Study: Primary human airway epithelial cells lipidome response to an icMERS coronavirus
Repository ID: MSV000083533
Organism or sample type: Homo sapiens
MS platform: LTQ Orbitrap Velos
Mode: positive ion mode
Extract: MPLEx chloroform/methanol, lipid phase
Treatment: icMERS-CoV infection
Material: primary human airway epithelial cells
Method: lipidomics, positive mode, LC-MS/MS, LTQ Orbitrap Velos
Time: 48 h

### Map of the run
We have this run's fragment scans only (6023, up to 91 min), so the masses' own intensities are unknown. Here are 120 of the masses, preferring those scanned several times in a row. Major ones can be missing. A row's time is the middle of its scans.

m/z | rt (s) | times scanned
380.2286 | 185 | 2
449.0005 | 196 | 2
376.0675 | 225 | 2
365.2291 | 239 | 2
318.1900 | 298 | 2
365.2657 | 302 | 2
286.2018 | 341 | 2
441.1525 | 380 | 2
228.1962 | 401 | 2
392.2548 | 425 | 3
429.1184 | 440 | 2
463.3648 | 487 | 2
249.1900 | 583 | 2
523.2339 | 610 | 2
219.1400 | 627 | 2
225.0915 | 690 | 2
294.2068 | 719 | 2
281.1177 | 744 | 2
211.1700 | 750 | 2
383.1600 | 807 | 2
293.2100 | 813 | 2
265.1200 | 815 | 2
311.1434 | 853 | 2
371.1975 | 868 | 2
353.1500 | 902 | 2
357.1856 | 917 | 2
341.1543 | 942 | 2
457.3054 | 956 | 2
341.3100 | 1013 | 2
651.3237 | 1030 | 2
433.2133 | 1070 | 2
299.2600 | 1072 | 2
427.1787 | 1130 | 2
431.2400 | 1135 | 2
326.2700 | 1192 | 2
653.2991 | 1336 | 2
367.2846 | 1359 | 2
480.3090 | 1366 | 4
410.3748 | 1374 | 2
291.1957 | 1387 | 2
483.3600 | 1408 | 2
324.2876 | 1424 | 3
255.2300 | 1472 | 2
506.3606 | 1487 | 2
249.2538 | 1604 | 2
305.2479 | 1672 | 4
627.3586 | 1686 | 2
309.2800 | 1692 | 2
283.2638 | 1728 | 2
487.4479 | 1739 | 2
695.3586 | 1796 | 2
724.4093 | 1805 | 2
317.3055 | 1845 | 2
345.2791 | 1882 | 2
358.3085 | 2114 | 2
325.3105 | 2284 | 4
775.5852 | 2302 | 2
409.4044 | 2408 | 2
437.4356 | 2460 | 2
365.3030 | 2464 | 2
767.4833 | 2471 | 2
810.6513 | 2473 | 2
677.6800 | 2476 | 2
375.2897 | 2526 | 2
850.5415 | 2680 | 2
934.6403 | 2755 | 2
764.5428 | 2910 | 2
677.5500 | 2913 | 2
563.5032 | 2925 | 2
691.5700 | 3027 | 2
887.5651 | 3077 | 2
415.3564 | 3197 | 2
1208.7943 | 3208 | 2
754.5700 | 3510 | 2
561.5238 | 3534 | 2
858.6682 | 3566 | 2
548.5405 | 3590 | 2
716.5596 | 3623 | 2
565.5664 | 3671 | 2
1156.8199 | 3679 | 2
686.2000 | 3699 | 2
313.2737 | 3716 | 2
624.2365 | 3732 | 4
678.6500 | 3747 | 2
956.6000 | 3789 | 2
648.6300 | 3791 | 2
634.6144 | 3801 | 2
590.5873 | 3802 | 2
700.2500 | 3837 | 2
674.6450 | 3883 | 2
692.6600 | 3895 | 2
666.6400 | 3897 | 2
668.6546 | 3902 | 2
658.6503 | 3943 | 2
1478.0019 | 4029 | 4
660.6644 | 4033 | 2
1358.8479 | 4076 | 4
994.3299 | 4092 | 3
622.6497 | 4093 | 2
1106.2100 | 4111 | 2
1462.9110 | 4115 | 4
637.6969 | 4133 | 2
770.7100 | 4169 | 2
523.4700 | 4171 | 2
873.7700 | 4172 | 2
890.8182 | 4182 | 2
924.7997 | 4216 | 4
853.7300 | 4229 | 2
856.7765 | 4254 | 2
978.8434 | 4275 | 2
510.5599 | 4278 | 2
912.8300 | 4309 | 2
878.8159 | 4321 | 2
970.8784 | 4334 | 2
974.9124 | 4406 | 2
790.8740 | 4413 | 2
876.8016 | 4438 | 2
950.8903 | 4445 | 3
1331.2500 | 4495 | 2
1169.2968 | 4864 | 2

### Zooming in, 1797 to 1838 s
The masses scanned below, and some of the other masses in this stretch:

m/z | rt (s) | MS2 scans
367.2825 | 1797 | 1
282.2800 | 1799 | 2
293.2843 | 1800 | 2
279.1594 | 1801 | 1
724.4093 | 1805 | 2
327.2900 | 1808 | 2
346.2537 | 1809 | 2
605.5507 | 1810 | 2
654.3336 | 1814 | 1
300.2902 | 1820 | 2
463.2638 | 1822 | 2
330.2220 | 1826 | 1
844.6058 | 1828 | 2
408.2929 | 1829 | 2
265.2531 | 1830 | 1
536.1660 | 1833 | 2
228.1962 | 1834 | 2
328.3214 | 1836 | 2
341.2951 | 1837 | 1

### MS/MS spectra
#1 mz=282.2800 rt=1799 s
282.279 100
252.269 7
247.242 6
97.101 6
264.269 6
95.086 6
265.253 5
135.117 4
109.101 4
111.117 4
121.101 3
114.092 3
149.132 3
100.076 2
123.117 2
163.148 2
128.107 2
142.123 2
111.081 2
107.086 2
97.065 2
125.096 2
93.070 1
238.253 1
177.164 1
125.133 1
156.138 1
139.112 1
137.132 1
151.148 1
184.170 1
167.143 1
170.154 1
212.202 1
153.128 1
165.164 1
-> Composition C18H36NO+; not identified further.
Assigned peaks:
  93.070: C7H9+
  95.086: C7H11+
  97.065: C6H9O+
  97.101: C7H13+
  100.076: C5H10NO+
  107.086: C8H11+
  109.101: C8H13+
  111.081: C7H11O+
  111.117: C8H15+
  114.092: C6H12NO+
  121.101: C9H13+
  123.117: C9H15+
  125.096: C8H13O+
  125.133: C9H17+
  128.107: C7H14NO+
  135.117: C10H15+
  137.132: C10H17+
  139.112: C9H15O+
  142.123: C8H16NO+
  149.132: C11H17+
  151.148: C11H19+
  153.128: C10H17O+
  156.138: C9H18NO+
  165.164: C12H21+
  167.143: C11H19O+
  170.154: C10H20NO+
  184.170: C11H22NO+ (C7H14 lost)
  212.202: C13H26NO+ (C5H10 lost)
  238.253: C16H32N+ (C2H4O lost)
  247.242: C18H31+ (H2O + NH3 lost)
  252.269: C17H34N+ (CH2O lost)
  264.269: C18H34N+ (H2O lost)
  265.253: C18H33O+ (NH3 lost)
  282.279: C18H36NO+ (precursor)

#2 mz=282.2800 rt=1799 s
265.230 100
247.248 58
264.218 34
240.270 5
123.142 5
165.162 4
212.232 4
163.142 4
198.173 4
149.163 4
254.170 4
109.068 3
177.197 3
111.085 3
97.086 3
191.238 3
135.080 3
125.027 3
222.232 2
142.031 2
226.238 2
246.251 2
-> Composition C18H36NO+; not identified further. This scan alone may not settle the call. Much of the strong signal is not assigned to this ion.

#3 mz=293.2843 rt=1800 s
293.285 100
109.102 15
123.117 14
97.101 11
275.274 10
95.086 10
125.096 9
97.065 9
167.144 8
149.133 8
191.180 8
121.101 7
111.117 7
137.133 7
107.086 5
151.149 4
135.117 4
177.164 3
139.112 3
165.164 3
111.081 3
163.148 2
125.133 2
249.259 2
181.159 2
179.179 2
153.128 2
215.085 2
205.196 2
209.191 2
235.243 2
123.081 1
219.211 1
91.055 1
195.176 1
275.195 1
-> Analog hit: Lactobacillic acid | CCCCCCC1CC1CCCCCCCCCC(=O)O | [M+H-H2O]+ | delta +14.0157 | +CH2. (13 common, 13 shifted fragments) That gives C20H37O+. Reads as one more CH2 (methylated form or homolog). The scaffold is a hypothesis.
Assigned peaks:
  95.086: C7H11+
  97.065: C6H9O+
  97.101: C7H13+
  107.086: C8H11+
  109.102: C8H13+
  111.081: C7H11O+
  111.117: C8H15+
  121.101: C9H13+
  123.117: C9H15+
  125.096: C8H13O+
  125.133: C9H17+
  135.117: C10H15+
  137.133: C10H17+
  139.112: C9H15O+
  149.133: C11H17+
  151.149: C11H19+
  153.128: C10H17O+
  163.148: C12H19+
  165.164: C12H21+
  167.144: C11H19O+
  177.164: C13H21+
  179.179: C13H23+
  181.159: C12H21O+
  191.180: C14H23+
  205.196: C15H25+ (C5H12O lost)
  209.191: C14H25O+ (C6H12 lost)
  219.211: C16H27+ (C4H10O lost)
  275.274: C20H35+ (H2O lost)
  293.285: C20H37O+ (precursor)

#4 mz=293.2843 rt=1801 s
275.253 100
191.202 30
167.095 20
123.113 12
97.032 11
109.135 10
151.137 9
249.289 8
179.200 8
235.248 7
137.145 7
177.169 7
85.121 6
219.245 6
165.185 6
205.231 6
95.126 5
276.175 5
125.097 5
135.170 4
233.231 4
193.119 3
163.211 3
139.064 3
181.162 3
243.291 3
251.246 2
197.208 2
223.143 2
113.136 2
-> Composition C20H37O+; not identified further. This scan alone may not settle the call. Much of the strong signal is not assigned to this ion.

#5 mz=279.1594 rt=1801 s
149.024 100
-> Likely formula C16H22O4 ([M+H]+, ion C16H23O4+). Class: Benzene and substituted derivatives.
Assigned peaks:
  149.024: C8H5O3+

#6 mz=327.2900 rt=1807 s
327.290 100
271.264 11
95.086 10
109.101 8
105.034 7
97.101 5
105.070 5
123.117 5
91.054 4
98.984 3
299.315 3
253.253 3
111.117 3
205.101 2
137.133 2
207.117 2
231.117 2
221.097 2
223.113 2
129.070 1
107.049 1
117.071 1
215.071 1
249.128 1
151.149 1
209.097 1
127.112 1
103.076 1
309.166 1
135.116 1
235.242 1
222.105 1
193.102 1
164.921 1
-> A weak lead: MG 17:0, C20H40O4, [M+H-H2O]+.
Assigned peaks:
  91.054: C7H7+
  95.086: C7H11+
  97.101: C7H13+
  103.076: C5H11O2+
  105.070: C8H9+
  107.049: C7H7O+
  109.101: C8H13+
  111.117: C8H15+
  117.071: C9H9+
  123.117: C9H15+
  127.112: C8H15O+
  135.116: C10H15+
  137.133: C10H17+
  151.149: C11H19+
  235.242: C17H31+ (C3H8O3 lost)
  253.253: C17H33O+ (C3H6O2 lost)
  271.264: C17H35O2+ (C3H4O lost)
  327.290: C20H39O3+ (precursor)

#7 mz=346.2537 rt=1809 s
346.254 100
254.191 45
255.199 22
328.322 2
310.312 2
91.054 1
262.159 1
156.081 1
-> Likely formula C25H31N ([M+H]+, ion C25H32N+).
Assigned peaks:
  254.191: C18H24N+ (C7H8 lost)
  255.199: C18H25N+•
  346.254: C25H32N+ (precursor)

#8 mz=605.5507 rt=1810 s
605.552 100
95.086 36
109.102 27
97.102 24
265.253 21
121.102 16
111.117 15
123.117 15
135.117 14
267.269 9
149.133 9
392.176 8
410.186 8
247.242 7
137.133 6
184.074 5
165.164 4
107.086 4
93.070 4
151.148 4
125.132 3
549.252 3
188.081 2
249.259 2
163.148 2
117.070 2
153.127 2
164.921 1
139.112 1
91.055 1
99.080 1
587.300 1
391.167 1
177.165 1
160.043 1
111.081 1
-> Likely formula C39H74O5 ([M+H-H2O]+, ion C39H73O4+). Class: Glycerolipids.
Assigned peaks:
  93.070: C7H9+
  95.086: C7H11+
  97.102: C7H13+
  107.086: C8H11+
  109.102: C8H13+
  111.117: C8H15+
  117.070: C9H9+
  121.102: C9H13+
  123.117: C9H15+
  125.132: C9H17+
  135.117: C10H15+
  137.133: C10H17+
  149.133: C11H17+
  151.148: C11H19+
  153.127: C10H17O+
  163.148: C12H19+
  165.164: C12H21+
  247.242: C18H31+
  249.259: C18H33+
  265.253: C18H33O+
  267.269: C18H35O+
  605.552: C39H73O4+ (precursor)

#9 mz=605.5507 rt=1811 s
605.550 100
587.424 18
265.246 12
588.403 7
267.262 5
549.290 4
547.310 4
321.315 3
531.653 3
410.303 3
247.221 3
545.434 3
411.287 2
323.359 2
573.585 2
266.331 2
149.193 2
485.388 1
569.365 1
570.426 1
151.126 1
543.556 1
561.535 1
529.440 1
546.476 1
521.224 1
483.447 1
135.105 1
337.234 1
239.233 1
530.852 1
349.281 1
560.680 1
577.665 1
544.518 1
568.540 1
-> Composition C39H73O4+; not identified further. This scan alone may not settle the call.

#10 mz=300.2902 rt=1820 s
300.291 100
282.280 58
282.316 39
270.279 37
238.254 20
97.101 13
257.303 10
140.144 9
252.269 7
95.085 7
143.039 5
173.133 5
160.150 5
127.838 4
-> Likely formula C18H37NO2 ([M+H]+, ion C18H38NO2+).
Assigned peaks:
  95.085: C7H11+
  97.101: C7H13+
  140.144: C9H18N+
  238.254: C16H32N+ (C2H6O2 lost)
  252.269: C17H34N+ (CH4O2 lost)
  270.279: C17H36NO+ (CH2O lost)
  282.280: C18H36NO+ (H2O lost)
  300.291: C18H38NO2+ (precursor)

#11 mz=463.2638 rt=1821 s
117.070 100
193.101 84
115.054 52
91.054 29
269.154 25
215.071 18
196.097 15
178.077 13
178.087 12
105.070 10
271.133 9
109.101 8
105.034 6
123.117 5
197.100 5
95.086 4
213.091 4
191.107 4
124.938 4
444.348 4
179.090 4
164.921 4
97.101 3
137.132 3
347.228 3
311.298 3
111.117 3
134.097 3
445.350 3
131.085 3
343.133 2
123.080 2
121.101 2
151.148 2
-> By mass alone: 123.117 C9H15+, 117.070 C9H9+, 115.054 C9H7+, 109.101 C8H13+, 105.070 C8H9+, 91.054 C7H7+. Tentative formulas, best first: C21H39N2O9+, score 0.16.

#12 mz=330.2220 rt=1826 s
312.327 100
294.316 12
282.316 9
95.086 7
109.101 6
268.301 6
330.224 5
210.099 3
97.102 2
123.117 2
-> By mass alone: 109.101 C8H13+, 95.086 C7H11+.

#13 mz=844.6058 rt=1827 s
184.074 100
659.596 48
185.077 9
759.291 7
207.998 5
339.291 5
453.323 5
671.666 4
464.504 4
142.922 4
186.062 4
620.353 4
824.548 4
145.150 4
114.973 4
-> PS 40:2, C46H86NO10P, [M+H]+; phosphatidylserine by its class-specific fragments.
Assigned peaks:
  186.062: C4H12NO7+
  339.291: C21H39O3+
  453.323: C26H45O6+
  659.596: C43H79O4+

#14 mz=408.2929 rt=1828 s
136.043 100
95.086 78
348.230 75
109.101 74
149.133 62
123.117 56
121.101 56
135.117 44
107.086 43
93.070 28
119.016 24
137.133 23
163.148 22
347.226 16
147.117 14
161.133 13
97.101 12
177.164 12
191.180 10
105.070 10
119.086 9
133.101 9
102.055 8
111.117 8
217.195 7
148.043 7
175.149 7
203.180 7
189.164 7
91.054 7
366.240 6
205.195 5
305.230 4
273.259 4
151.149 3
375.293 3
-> Likely formula C24H41NO2S ([M+H]+, ion C24H42NO2S+).
Candidates for C24H41NO2S [M+H]+, with the chance of each:
  0.33 COC(=O)C(N)CSCC=C(C)CCC=C(C)CCC=C(C)CCC=C(C)C
  0.05 COC(=O)C(CS)NCC=C(C)CCC=C(C)CCC=C(C)CCC=C(C)C
  0.03 COC(=O)C(N)CSC(C=C(C)CCC=C(C)C)CC=C(C)CCC=C(C)C
  0.59 other
Assigned peaks:
  91.054: C7H7+
  93.070: C7H9+
  95.086: C7H11+
  97.101: C7H13+
  102.055: C4H8NO2+
  105.070: C8H9+
  107.086: C8H11+
  109.101: C8H13+
  111.117: C8H15+
  119.016: C4H7O2S+
  119.086: C9H11+
  121.101: C9H13+
  123.117: C9H15+
  133.101: C10H13+
  135.117: C10H15+
  136.043: C4H10NO2S+
  137.133: C10H17+
  147.117: C11H15+
  148.043: C5H10NO2S+
  149.133: C11H17+
  161.133: C12H17+
  163.148: C12H19+
  175.149: C13H19+
  177.164: C13H21+
  189.164: C14H21+
  191.180: C14H23+
  203.180: C15H23+
  205.195: C15H25+
  217.195: C16H25+
  305.230: C20H33S+

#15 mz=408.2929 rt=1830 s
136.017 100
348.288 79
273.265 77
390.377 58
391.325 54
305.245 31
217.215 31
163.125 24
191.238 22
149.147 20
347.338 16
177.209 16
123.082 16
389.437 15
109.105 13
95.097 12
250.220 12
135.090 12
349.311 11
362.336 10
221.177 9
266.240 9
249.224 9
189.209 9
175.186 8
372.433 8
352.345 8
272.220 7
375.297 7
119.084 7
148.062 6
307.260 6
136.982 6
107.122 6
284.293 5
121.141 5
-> Composition C24H42NO2S+; not identified further. This scan alone may not settle the call.

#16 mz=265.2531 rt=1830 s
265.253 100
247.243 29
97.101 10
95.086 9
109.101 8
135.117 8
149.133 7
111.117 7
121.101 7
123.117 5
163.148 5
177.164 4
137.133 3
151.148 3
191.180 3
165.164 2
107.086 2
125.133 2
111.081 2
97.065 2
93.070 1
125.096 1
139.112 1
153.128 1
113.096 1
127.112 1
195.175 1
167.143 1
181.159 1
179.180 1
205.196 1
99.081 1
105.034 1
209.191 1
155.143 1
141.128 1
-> Composition C18H33O+; not identified further. Class: Fatty Acyls.
Assigned peaks:
  93.070: C7H9+
  95.086: C7H11+
  97.065: C6H9O+
  97.101: C7H13+
  107.086: C8H11+
  109.101: C8H13+
  111.081: C7H11O+
  111.117: C8H15+
  121.101: C9H13+
  123.117: C9H15+
  125.096: C8H13O+
  125.133: C9H17+
  135.117: C10H15+
  137.133: C10H17+
  139.112: C9H15O+
  149.133: C11H17+
  151.148: C11H19+
  153.128: C10H17O+
  163.148: C12H19+
  165.164: C12H21+
  177.164: C13H21+ (C5H12O lost)
  191.180: C14H23+ (C4H10O lost)
  247.243: C18H31+ (H2O lost)
  265.253: C18H33O+ (precursor)

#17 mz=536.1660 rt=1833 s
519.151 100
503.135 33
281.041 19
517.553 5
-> Reads as siloxane background ion. This scan alone may not settle the call.

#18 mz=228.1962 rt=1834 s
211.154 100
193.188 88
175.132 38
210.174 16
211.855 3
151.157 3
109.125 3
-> Ion formula probably C13H26NO2+. Much of the strong signal is not assigned to this ion.

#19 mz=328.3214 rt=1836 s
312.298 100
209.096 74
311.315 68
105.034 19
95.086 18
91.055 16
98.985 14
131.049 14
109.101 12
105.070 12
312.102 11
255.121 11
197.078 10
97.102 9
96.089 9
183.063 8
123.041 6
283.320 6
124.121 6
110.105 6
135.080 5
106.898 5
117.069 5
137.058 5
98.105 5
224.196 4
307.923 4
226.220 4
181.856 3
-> Ion formula probably C20H42NO2+. This scan alone may not settle the call. Much of the strong signal is not assigned to this ion.

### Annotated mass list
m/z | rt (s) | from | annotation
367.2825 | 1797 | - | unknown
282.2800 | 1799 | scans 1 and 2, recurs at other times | C18H36NO+ (perhaps background, or a peak's tail)
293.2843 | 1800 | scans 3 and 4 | C20H37O+
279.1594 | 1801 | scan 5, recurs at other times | probably C16H22O4 [M+H]+ (perhaps background, or a peak's tail)
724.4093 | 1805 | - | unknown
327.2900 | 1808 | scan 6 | tentatively MG 17:0, C20H40O4 [M+H-H2O]+
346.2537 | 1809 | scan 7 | probably C25H31N [M+H]+
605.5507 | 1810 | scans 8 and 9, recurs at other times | probably C39H74O5 [M+H-H2O]+ (perhaps background, or a peak's tail)
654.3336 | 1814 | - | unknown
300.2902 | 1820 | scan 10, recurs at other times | probably C18H37NO2 [M+H]+ (perhaps background, or a peak's tail)
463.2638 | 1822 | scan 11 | unknown
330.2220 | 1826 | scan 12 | unknown
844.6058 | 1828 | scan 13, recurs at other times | PS 40:2, C46H86NO10P [M+H]+ (perhaps background, or a peak's tail)
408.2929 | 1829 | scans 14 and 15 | probably C24H41NO2S [M+H]+
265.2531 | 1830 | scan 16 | C18H33O+
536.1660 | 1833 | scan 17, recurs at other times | probably a siloxane background ion (perhaps background, or a peak's tail)
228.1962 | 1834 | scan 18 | tentatively C13H26NO2+ (the spectrum may be mixed)
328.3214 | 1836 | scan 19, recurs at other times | tentatively C20H42NO2+ (the spectrum may be mixed) (perhaps background, or a peak's tail)
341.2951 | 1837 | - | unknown